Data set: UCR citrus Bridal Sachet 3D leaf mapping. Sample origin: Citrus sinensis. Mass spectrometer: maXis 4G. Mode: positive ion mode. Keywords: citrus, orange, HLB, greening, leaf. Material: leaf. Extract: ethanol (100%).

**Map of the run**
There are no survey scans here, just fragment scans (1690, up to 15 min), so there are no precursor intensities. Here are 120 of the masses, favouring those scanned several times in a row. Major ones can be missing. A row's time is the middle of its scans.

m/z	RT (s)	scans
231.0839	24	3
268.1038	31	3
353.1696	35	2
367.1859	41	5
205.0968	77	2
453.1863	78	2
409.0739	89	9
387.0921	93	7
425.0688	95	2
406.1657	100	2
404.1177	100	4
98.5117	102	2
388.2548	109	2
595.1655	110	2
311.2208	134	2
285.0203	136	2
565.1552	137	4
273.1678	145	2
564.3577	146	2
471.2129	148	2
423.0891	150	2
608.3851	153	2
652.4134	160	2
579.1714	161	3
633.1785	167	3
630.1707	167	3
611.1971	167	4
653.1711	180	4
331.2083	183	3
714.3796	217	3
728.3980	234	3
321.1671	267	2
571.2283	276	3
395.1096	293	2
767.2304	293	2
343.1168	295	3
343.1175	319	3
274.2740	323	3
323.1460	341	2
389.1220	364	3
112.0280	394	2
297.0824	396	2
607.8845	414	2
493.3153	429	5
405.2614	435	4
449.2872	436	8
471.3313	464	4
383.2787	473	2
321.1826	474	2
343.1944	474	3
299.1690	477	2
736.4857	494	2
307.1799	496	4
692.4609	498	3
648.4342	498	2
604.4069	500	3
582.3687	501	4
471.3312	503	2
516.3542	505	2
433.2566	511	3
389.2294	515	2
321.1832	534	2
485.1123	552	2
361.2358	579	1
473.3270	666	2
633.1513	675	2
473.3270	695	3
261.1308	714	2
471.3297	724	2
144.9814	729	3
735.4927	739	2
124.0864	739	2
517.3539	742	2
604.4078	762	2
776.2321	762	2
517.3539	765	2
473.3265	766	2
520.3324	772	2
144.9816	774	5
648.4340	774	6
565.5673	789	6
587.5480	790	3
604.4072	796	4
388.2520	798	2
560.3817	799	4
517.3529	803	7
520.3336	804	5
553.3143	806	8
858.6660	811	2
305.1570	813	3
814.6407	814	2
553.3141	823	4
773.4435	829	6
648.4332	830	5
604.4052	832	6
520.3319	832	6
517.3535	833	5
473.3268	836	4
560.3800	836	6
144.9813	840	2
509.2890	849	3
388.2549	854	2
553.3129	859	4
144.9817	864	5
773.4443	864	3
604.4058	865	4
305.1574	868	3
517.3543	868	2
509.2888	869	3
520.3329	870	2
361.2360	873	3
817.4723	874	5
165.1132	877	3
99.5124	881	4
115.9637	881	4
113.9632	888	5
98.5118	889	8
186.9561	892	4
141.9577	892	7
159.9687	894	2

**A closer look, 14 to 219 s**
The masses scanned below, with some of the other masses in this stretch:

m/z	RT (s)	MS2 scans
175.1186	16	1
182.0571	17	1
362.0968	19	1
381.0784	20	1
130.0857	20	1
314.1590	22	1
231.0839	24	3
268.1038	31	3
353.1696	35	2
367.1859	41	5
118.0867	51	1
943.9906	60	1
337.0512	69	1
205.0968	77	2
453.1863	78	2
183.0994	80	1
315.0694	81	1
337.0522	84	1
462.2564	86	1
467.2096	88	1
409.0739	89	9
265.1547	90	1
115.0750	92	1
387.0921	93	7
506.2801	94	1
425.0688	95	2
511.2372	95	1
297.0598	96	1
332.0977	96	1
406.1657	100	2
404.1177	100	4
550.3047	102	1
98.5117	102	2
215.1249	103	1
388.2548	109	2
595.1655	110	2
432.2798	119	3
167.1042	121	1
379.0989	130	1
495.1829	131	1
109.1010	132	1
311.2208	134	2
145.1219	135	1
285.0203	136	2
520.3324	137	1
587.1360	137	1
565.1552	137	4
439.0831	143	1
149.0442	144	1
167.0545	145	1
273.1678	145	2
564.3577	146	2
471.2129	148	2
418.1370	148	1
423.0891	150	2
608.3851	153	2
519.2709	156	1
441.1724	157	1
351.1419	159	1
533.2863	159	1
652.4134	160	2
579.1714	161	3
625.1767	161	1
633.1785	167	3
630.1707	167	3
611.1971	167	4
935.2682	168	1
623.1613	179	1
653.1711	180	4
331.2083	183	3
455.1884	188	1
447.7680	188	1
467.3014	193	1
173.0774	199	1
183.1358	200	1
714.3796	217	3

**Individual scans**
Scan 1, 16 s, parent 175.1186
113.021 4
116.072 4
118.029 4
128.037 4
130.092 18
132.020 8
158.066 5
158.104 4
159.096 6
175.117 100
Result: Tentative composition C6H15N4O2+.

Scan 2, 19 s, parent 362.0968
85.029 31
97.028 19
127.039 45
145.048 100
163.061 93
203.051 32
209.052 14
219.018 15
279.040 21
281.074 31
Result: By mass alone: 85.029 C4H5O2+. Tentative formulas, best first: C16H16N3O7+, score 0.32. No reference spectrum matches.

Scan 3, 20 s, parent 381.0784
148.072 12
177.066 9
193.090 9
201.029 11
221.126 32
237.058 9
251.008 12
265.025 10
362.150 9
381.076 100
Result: Tentative composition C12H22KO11+. This ion alone may not settle the call.

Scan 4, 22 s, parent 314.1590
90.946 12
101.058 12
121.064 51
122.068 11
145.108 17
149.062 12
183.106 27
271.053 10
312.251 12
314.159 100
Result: Ion formula C15H24NO6+; adduct and structure open. This scan alone may not settle the call.

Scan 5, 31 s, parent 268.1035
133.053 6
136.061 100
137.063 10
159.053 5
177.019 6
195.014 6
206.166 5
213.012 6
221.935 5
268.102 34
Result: Tentatively Adenosine, Nc1ncnc2c1ncn2C1OC(CO)C(O)C1O or a related isomer (C10H13N5O4, [M+H]+). This scan alone may not settle the call.
Structure candidates for C10H13N5O4 [M+H]+, most likely first: 0.30 Adenosine, Nc1ncnc2c1ncn2C1OC(CO)C(O)C1O | 0.70 none of these

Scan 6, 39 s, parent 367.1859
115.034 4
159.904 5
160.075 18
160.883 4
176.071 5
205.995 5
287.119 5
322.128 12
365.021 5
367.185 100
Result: Ion formula C18H27N2O6+; adduct and structure open. This scan alone may not settle the call.

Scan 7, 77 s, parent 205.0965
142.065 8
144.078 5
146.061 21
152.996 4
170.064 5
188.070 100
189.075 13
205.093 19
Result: Likely Tryptophan, NC(Cc1c[nH]c2ccccc12)C(=O)O (C11H12N2O2, [M+H]+). This scan alone may not settle the call.
Peak formulas, by exact mass: m/z 188.070 C11H10NO2+ (NH3 lost) | m/z 146.061 C9H8NO+ (C2H5NO lost) | m/z 142.065 C10H8N+ (CH5NO2 lost)
Structure candidates for C11H12N2O2 [M+H]+, most likely first: 0.72 Tryptophan, NC(Cc1c[nH]c2ccccc12)C(=O)O | 0.28 none of these

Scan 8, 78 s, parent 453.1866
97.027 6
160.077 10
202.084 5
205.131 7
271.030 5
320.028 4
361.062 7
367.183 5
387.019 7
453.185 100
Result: Ion formula C21H29N2O9+; adduct and structure open. This scan alone may not settle the call.

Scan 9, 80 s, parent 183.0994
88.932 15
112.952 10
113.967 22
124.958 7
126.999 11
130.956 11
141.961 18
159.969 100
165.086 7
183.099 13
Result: Likely inorganic or metal-containing ion.

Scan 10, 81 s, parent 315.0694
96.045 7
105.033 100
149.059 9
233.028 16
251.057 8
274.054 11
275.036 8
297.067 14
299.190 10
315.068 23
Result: Tentative composition C13H15O9+. This ion alone may not settle the call.
Peak formulas, by exact mass: m/z 315.068 precursor | m/z 275.036 C10H11O9+ (C3H4 lost) | m/z 233.028 C8H9O8+ (C5H6O lost) | m/z 149.059 C9H9O2+ | m/z 105.033 C7H5O+

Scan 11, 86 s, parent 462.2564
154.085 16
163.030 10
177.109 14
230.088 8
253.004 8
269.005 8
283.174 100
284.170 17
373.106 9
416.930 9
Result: C18H40NO12+; most likely C18H36O12 as [M+NH4]+. No structure assigned. Likely class: Organooxygen compounds. This scan alone may not settle the call.
Peak formulas, by exact mass: m/z 284.170 C11H26NO7+ | m/z 283.174 C12H27O7+ | m/z 230.088 C6H16NO8+ | m/z 154.085 C8H12NO2+
Structure candidates for C18H36O12 [M+NH4]+, most likely first: 0.18 OCCOCCOCCOCCOCCOCCOC1OC(CO)C(O)C(O)C1O (in silico) | 0.82 none of these

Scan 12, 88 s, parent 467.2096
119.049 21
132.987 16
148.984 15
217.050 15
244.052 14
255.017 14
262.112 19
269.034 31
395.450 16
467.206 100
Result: Comes out with scan 11, and the two masses fit one molecule, C18H36O12, as [M+NH4]+ there and [M+Na]+ here. That would make the ion C18H36NaO12+.

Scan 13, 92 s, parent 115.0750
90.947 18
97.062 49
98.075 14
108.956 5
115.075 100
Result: Ion formula C6H11O2+; adduct and structure open. This scan alone may not settle the call.

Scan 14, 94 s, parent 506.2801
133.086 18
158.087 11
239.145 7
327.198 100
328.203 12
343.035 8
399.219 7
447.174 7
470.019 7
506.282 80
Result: C20H44NO13+; most likely C20H40O13 as [M+NH4]+. No structure assigned. This scan alone may not settle the call.
Peak formulas, by exact mass: m/z 506.282 precursor | m/z 399.219 C17H35O10+ | m/z 327.198 C14H31O8+ | m/z 133.086 C6H13O3+
Structure candidates for C20H40O13 [M+NH4]+, most likely first: 0.16 OCCOCCOCCOCCOCCOCCOCCOC1OC(CO)C(O)C(O)C1O (in silico) | 0.84 none of these

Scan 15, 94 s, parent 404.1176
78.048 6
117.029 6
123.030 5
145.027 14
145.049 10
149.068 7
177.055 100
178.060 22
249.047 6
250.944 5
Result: Likely O-Feruloylgalactaric acid, COc1cc(C=CC(=O)OC(C(=O)O)C(O)C(O)C(O)C(=O)O)ccc1O (C16H18O11, [M+NH4]+).
Peak formulas, by exact mass: m/z 177.055 C10H9O3+ feruloyl acylium | m/z 145.049 C6H9O4+ | m/z 145.027 C9H5O2+ | m/z 123.030 C3H7O5+
Structure candidates for C16H18O11 [M+NH4]+, most likely first: 0.77 O-Feruloylgalactaric acid, COc1cc(C=CC(=O)OC(C(=O)O)C(O)C(O)C(O)C(=O)O)ccc1O | 0.23 none of these

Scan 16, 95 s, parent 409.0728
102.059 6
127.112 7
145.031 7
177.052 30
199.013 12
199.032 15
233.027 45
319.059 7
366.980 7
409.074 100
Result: Likely O-Feruloylgalactaric acid, COc1cc(C=CC(=O)OC(C(=O)O)C(O)C(O)C(O)C(=O)O)ccc1O (C16H18O11, [M+Na]+). Likely class: Organooxygen compounds. This scan alone may not settle the call.
Peak formulas, by exact mass: m/z 409.074 precursor | m/z 127.112 C8H15O+
Structure candidates for C16H18O11 [M+Na]+, most likely first: 0.80 O-Feruloylgalactaric acid, COc1cc(C=CC(=O)OC(C(=O)O)C(O)C(O)C(O)C(=O)O)ccc1O | 0.20 none of these

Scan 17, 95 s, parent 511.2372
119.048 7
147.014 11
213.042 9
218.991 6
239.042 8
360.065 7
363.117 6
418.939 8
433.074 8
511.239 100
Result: Elutes with scan 14, and the two masses fit one molecule, C20H40O13, as [M+NH4]+ there and [M+Na]+ here. So this ion is probably C20H40NaO13+.

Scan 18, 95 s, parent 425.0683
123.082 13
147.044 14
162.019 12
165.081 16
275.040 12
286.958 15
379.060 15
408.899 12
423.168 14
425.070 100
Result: Ion formula C16H18NaO12+; adduct and structure open. This ion alone may not settle the call.

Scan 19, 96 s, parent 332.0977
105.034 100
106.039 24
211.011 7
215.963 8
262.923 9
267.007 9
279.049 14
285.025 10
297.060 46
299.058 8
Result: C13H18NO9+; most likely C13H14O9 as [M+NH4]+. No structure assigned. This scan alone may not settle the call.
Peak formulas, by exact mass: m/z 297.060 C13H13O8+ (H2O + NH3 lost) | m/z 279.049 C13H11O7+ (2 H2O + NH3 lost) | m/z 105.034 C7H5O+
Structure candidates for C13H14O9 [M+NH4]+, most likely first: 0.45 2-benzoyloxy-3,4,5-trihydroxyhexanedioic acid, O=C(OC(C(=O)O)C(O)C(O)C(O)C(=O)O)c1ccccc1 | 0.04 O=C(OC(C(O)C(=O)O)C(O)C(O)C(=O)O)c1ccccc1 (in silico) | 0.51 none of these

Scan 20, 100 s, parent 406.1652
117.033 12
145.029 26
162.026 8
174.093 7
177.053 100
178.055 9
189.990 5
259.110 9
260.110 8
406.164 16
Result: Tentative composition C24H24NO5+. This scan alone may not settle the call.
Peak formulas, by exact mass: m/z 406.164 precursor | m/z 259.110 C19H15O+ | m/z 177.053 C10H9O3+ | m/z 145.029 C9H5O2+ | m/z 117.033 C8H5O+

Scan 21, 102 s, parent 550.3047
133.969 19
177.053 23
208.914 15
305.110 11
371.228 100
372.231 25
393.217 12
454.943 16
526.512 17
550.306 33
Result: C22H48NO14+; most likely C22H44O14 as [M+NH4]+. No structure assigned. Likely class: Organooxygen compounds. This scan alone may not settle the call.
Peak formulas, by exact mass: m/z 550.306 precursor | m/z 371.228 C16H35O9+ | m/z 305.110 C9H21O11+ | m/z 177.053 C10H9O3+
Structure candidates for C22H44O14 [M+NH4]+, most likely first: 0.16 OCCOCCOCCOCCOCCOCCOCCOCCOC1OC(CO)C(O)C(O)C1O (in silico) | 0.84 none of these

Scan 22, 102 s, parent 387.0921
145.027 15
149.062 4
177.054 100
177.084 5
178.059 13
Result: Elutes with scan 16, and together they fit one molecule, C16H18O11, as [M+Na]+ there and [M+H]+ here. That would make the ion C16H19O11+.
Peak formulas, by exact mass: m/z 177.054 C10H9O3+ | m/z 145.027 C9H5O2+
Structure candidates for C16H18O11 [M+H]+, most likely first: 0.26 O-Feruloylgalactaric acid, COc1cc(C=CC(=O)OC(C(=O)O)C(O)C(O)C(O)C(=O)O)ccc1O | 0.74 none of these

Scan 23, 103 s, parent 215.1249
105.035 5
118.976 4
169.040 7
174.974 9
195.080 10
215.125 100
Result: Tentative composition C9H20NaO4+. This ion alone may not settle the call.

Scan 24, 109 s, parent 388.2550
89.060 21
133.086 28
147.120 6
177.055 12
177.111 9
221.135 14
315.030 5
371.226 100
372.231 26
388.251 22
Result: Tentatively Octaethylene glycol, OCCOCCOCCOCCOCCOCCOCCOCCO or a related isomer (C16H34O9, [M+NH4]+).
Peak formulas, by exact mass: m/z 388.251 precursor | m/z 371.226 C16H35O9+ (NH3 lost) | m/z 177.055 C10H9O3+ | m/z 133.086 C6H13O3+ | m/z 89.060 C4H9O2+
Structure candidates for C16H34O9 [M+NH4]+, most likely first: 0.43 Octaethylene glycol, OCCOCCOCCOCCOCCOCCOCCOCCO | 0.57 none of these

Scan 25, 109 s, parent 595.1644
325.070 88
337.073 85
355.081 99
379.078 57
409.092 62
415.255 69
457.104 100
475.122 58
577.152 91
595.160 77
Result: Ion formula C27H31O15+; adduct and structure open. Likely class: Flavonoids.
Peak formulas, by exact mass: m/z 595.160 precursor | m/z 577.152 C27H29O14+ (H2O lost) | m/z 475.122 C23H23O11+ | m/z 355.081 C19H15O7+ | m/z 337.073 C12H17O11+ | m/z 325.070 C18H13O6+

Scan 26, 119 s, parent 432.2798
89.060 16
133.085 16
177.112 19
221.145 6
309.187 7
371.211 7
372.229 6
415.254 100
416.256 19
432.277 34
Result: Likely Nonaethylene glycol, OCCOCCOCCOCCOCCOCCOCCOCCOCCO (C18H38O10, [M+NH4]+).
Peak formulas, by exact mass: m/z 432.277 precursor | m/z 415.254 C18H39O10+ (NH3 lost) | m/z 133.085 C6H13O3+ (piece *CCOCCOCCO) | m/z 89.060 C4H9O2+ (piece *CCOCCO)
Structure candidates for C18H38O10 [M+NH4]+, most likely first: 0.82 Nonaethylene glycol, OCCOCCOCCOCCOCCOCCOCCOCCOCCO | 0.18 none of these

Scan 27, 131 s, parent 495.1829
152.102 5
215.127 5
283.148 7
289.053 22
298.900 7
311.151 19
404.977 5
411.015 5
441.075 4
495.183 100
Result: Tentative composition C24H31O11+. This scan alone may not settle the call.

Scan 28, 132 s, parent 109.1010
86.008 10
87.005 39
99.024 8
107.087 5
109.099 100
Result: Tentative composition C8H13+. This scan alone may not settle the call.

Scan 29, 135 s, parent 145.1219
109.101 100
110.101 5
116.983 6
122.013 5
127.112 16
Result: C8H17O2+; most likely C8H16O2 as [M+H]+. No structure assigned.
Peak formulas, by exact mass: m/z 127.112 C8H15O+ (H2O lost) | m/z 109.101 C8H13+ (2 H2O lost)
Structure candidates for C8H16O2 [M+H]+, most likely first: 0.13 Tetrahydro-2,5-dimethyl-2H-pyranmethanol, CC1CCC(C)(CO)OC1 | 0.87 none of these

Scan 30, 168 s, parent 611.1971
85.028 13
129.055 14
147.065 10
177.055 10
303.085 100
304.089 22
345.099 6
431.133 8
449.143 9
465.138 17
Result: [M+H]+, C28H34O15, c1(O)cc(OC2OC(COC3OC(C)C(O)C(O)C3O)C(O)C(O)C2O)cc2c1C(=O)CC(c1ccc(OC)c(O)c1)O2, Hesperidin [level 2] Could also be Neohesperidin (COc1ccc(C2CC(=O)c3c(O)cc(OC4OC(CO)C(O)C(O)C4OC4OC(C)C(O)C(O)C4O)cc3O2)cc1O).
Peak formulas, by exact mass: m/z 465.138 C22H25O11+ | m/z 449.143 C22H25O10+ | m/z 431.133 C22H23O9+ | m/z 303.085 C16H15O6+ | m/z 177.055 C10H9O3+ | m/z 147.065 C6H11O4+ | m/z 129.055 C6H9O3+ | m/z 85.028 C4H5O2+

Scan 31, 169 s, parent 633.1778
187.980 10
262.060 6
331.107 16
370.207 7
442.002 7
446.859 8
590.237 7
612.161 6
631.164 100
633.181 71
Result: Comes out with scan 30, and together they fit one molecule, C28H34O15, as [M+H]+ there and [M+Na]+ here. That would make the ion C28H34NaO15+.

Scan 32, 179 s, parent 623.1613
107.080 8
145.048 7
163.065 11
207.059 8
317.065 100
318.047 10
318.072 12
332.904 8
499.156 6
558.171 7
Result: Tentative composition C28H31O16+.
Peak formulas, by exact mass: m/z 499.156 C26H27O10+ | m/z 317.065 C16H13O7+ | m/z 145.048 C6H9O4+

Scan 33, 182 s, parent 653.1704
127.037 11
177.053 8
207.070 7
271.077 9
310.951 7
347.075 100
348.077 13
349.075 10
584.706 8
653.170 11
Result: Tentative composition C29H33O17+.
Peak formulas, by exact mass: m/z 653.170 precursor | m/z 349.075 C13H17O11+ | m/z 347.075 C17H15O8+ | m/z 271.077 C19H11O2+ | m/z 177.053 C10H9O3+

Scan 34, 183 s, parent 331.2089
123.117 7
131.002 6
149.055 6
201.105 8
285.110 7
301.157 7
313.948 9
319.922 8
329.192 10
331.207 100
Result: Tentative composition C15H32NaO6+. This ion alone may not settle the call.

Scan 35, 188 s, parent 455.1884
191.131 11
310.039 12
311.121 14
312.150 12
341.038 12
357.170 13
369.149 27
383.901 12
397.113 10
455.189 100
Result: Tentative composition C20H32NaO10+. This scan alone may not settle the call.

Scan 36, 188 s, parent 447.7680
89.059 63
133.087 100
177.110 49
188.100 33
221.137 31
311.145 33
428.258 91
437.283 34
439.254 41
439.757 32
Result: By mass alone: 89.059 C4H9O2+. Possible markers: 89.059 (polyethylene glycol unit). Formula: undetermined. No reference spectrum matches.

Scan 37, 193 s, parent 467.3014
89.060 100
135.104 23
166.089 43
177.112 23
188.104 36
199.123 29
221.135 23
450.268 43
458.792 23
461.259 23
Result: By mass alone: 89.060 C4H9O2+. Possible markers: 89.060 (polyethylene glycol unit). Formula: undetermined. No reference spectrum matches.

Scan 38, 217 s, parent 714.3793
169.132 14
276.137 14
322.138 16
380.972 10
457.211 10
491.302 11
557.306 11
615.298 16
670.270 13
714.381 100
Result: C35H52N7O9+; most likely C35H51N7O9 as [M+H]+. No structure assigned. This scan alone may not settle the call.
Peak formulas, by exact mass: m/z 714.381 precursor | m/z 615.298 C31H43N4O9+ (C4H9N3 lost) | m/z 276.137 C19H18NO+ | m/z 169.132 C9H17N2O+
Structure candidates for C35H51N7O9 [M+H]+, most likely first: 0.19 CC(C)C1NC(=O)C2CCCN2C(=O)C(C(C)C)NC(=O)C2CCCN2C(=O)C(C(C)O)NC(=O)CNC(=O)C(Cc2ccc(O)cc2)NC1=O (in silico) | 0.81 none of these

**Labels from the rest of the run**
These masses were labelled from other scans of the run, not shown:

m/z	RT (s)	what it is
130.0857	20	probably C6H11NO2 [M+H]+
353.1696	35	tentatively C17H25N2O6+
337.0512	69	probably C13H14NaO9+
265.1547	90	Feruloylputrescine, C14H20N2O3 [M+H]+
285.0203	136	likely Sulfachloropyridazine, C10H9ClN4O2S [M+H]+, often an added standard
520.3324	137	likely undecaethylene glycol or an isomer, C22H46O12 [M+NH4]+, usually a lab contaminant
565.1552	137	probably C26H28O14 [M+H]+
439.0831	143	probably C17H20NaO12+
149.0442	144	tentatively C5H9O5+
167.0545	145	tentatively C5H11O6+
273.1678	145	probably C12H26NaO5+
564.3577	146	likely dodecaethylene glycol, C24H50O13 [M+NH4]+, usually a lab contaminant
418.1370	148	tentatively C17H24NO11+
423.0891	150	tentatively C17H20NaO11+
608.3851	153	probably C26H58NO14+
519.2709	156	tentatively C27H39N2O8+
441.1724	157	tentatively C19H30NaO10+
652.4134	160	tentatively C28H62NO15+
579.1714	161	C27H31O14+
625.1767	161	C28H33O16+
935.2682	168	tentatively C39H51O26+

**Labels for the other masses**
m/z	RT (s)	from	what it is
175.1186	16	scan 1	tentatively C6H15N4O2+
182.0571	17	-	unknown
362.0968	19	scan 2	unknown
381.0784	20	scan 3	tentatively C12H22KO11+
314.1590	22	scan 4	probably C15H24NO6+
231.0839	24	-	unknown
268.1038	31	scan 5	tentatively Adenosine or an isomer, C10H13N5O4 [M+H]+
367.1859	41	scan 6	probably C18H27N2O6+
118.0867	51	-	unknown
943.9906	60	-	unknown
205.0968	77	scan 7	likely Tryptophan, C11H12N2O2 [M+H]+
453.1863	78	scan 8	probably C21H29N2O9+
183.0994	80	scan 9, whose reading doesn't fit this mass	unknown
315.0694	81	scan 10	tentatively C13H15O9+
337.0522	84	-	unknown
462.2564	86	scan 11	probably C18H36O12 [M+NH4]+
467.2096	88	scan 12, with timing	probably [M+Na]+ of the molecule that gives 462.2564 (C18H36O12)
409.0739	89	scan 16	likely O-Feruloylgalactaric acid, C16H18O11 [M+Na]+
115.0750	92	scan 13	probably C6H11O2+
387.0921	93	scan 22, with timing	probably [M+H]+ of the molecule that gives 409.0739 (likely O-Feruloylgalactaric acid)
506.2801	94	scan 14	probably C20H40O13 [M+NH4]+
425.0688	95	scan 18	probably C16H18NaO12+
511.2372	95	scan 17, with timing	probably [M+Na]+ of the molecule that gives 506.2801 (C20H40O13)
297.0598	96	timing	probably [M+H-H2O]+ of the molecule that gives 332.0977 (C13H14O9)
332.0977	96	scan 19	probably C13H14O9 [M+NH4]+
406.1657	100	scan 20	tentatively C24H24NO5+
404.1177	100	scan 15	likely O-Feruloylgalactaric acid, C16H18O11 [M+NH4]+
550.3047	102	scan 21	probably C22H44O14 [M+NH4]+
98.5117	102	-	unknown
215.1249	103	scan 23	tentatively C9H20NaO4+
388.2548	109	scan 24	tentatively Octaethylene glycol or an isomer, C16H34O9 [M+NH4]+, usually a lab contaminant
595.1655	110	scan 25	C27H31O15+
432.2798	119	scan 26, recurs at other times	likely Nonaethylene glycol, C18H38O10 [M+NH4]+, usually a lab contaminant (perhaps background, or a peak's tail)
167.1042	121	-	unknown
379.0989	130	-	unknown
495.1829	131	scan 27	tentatively C24H31O11+
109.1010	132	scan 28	tentatively C8H13+
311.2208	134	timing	probably [2M+Na]+ of the molecule that gives 145.1219 (C8H16O2)
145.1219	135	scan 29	probably C8H16O2 [M+H]+
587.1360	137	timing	probably [M+Na]+ of the molecule that gives 565.1552 (C26H28O14)
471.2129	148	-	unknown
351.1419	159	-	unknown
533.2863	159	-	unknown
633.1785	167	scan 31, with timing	probably [M+Na]+ of the molecule that gives 611.1971 (putatively Hesperidin or an isomer)
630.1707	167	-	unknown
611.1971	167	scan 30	putatively Hesperidin or an isomer, C28H34O15 [M+H]+
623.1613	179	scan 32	tentatively C28H31O16+
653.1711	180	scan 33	tentatively C29H33O17+
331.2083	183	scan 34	tentatively C15H32NaO6+
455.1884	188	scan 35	tentatively C20H32NaO10+
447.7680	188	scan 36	unknown
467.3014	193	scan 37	unknown
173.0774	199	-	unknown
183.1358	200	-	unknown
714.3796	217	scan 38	probably C35H51N7O9 [M+H]+

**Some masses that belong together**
- At 86 s, 2 masses probably come from one molecule, C18H36O12: 462.2564 [M+NH4]+ and 467.2096 [M+Na]+.
- At 89 s, 2 masses probably come from one molecule, likely O-Feruloylgalactaric acid (C16H18O11): 409.0739 [M+Na]+ and 387.0921 [M+H]+.
- At 94 s, 2 masses probably come from one molecule, C20H40O13: 506.2801 [M+NH4]+ and 511.2372 [M+Na]+.
- At 96 s, 2 masses probably come from one molecule, C13H14O9: 332.0977 [M+NH4]+ and 297.0598 [M+H-H2O]+.
- At 135 s, 2 masses probably come from one molecule, C8H16O2: 145.1219 [M+H]+ and 311.2208 [2M+Na]+.
- At 137 s, 2 masses probably come from one molecule, C26H28O14: 565.1552 [M+H]+ and 587.1360 [M+Na]+.
- At 167 s, 2 masses probably come from one molecule, putatively Hesperidin or an isomer (C28H34O15): 611.1971 [M+H]+ and 633.1785 [M+Na]+.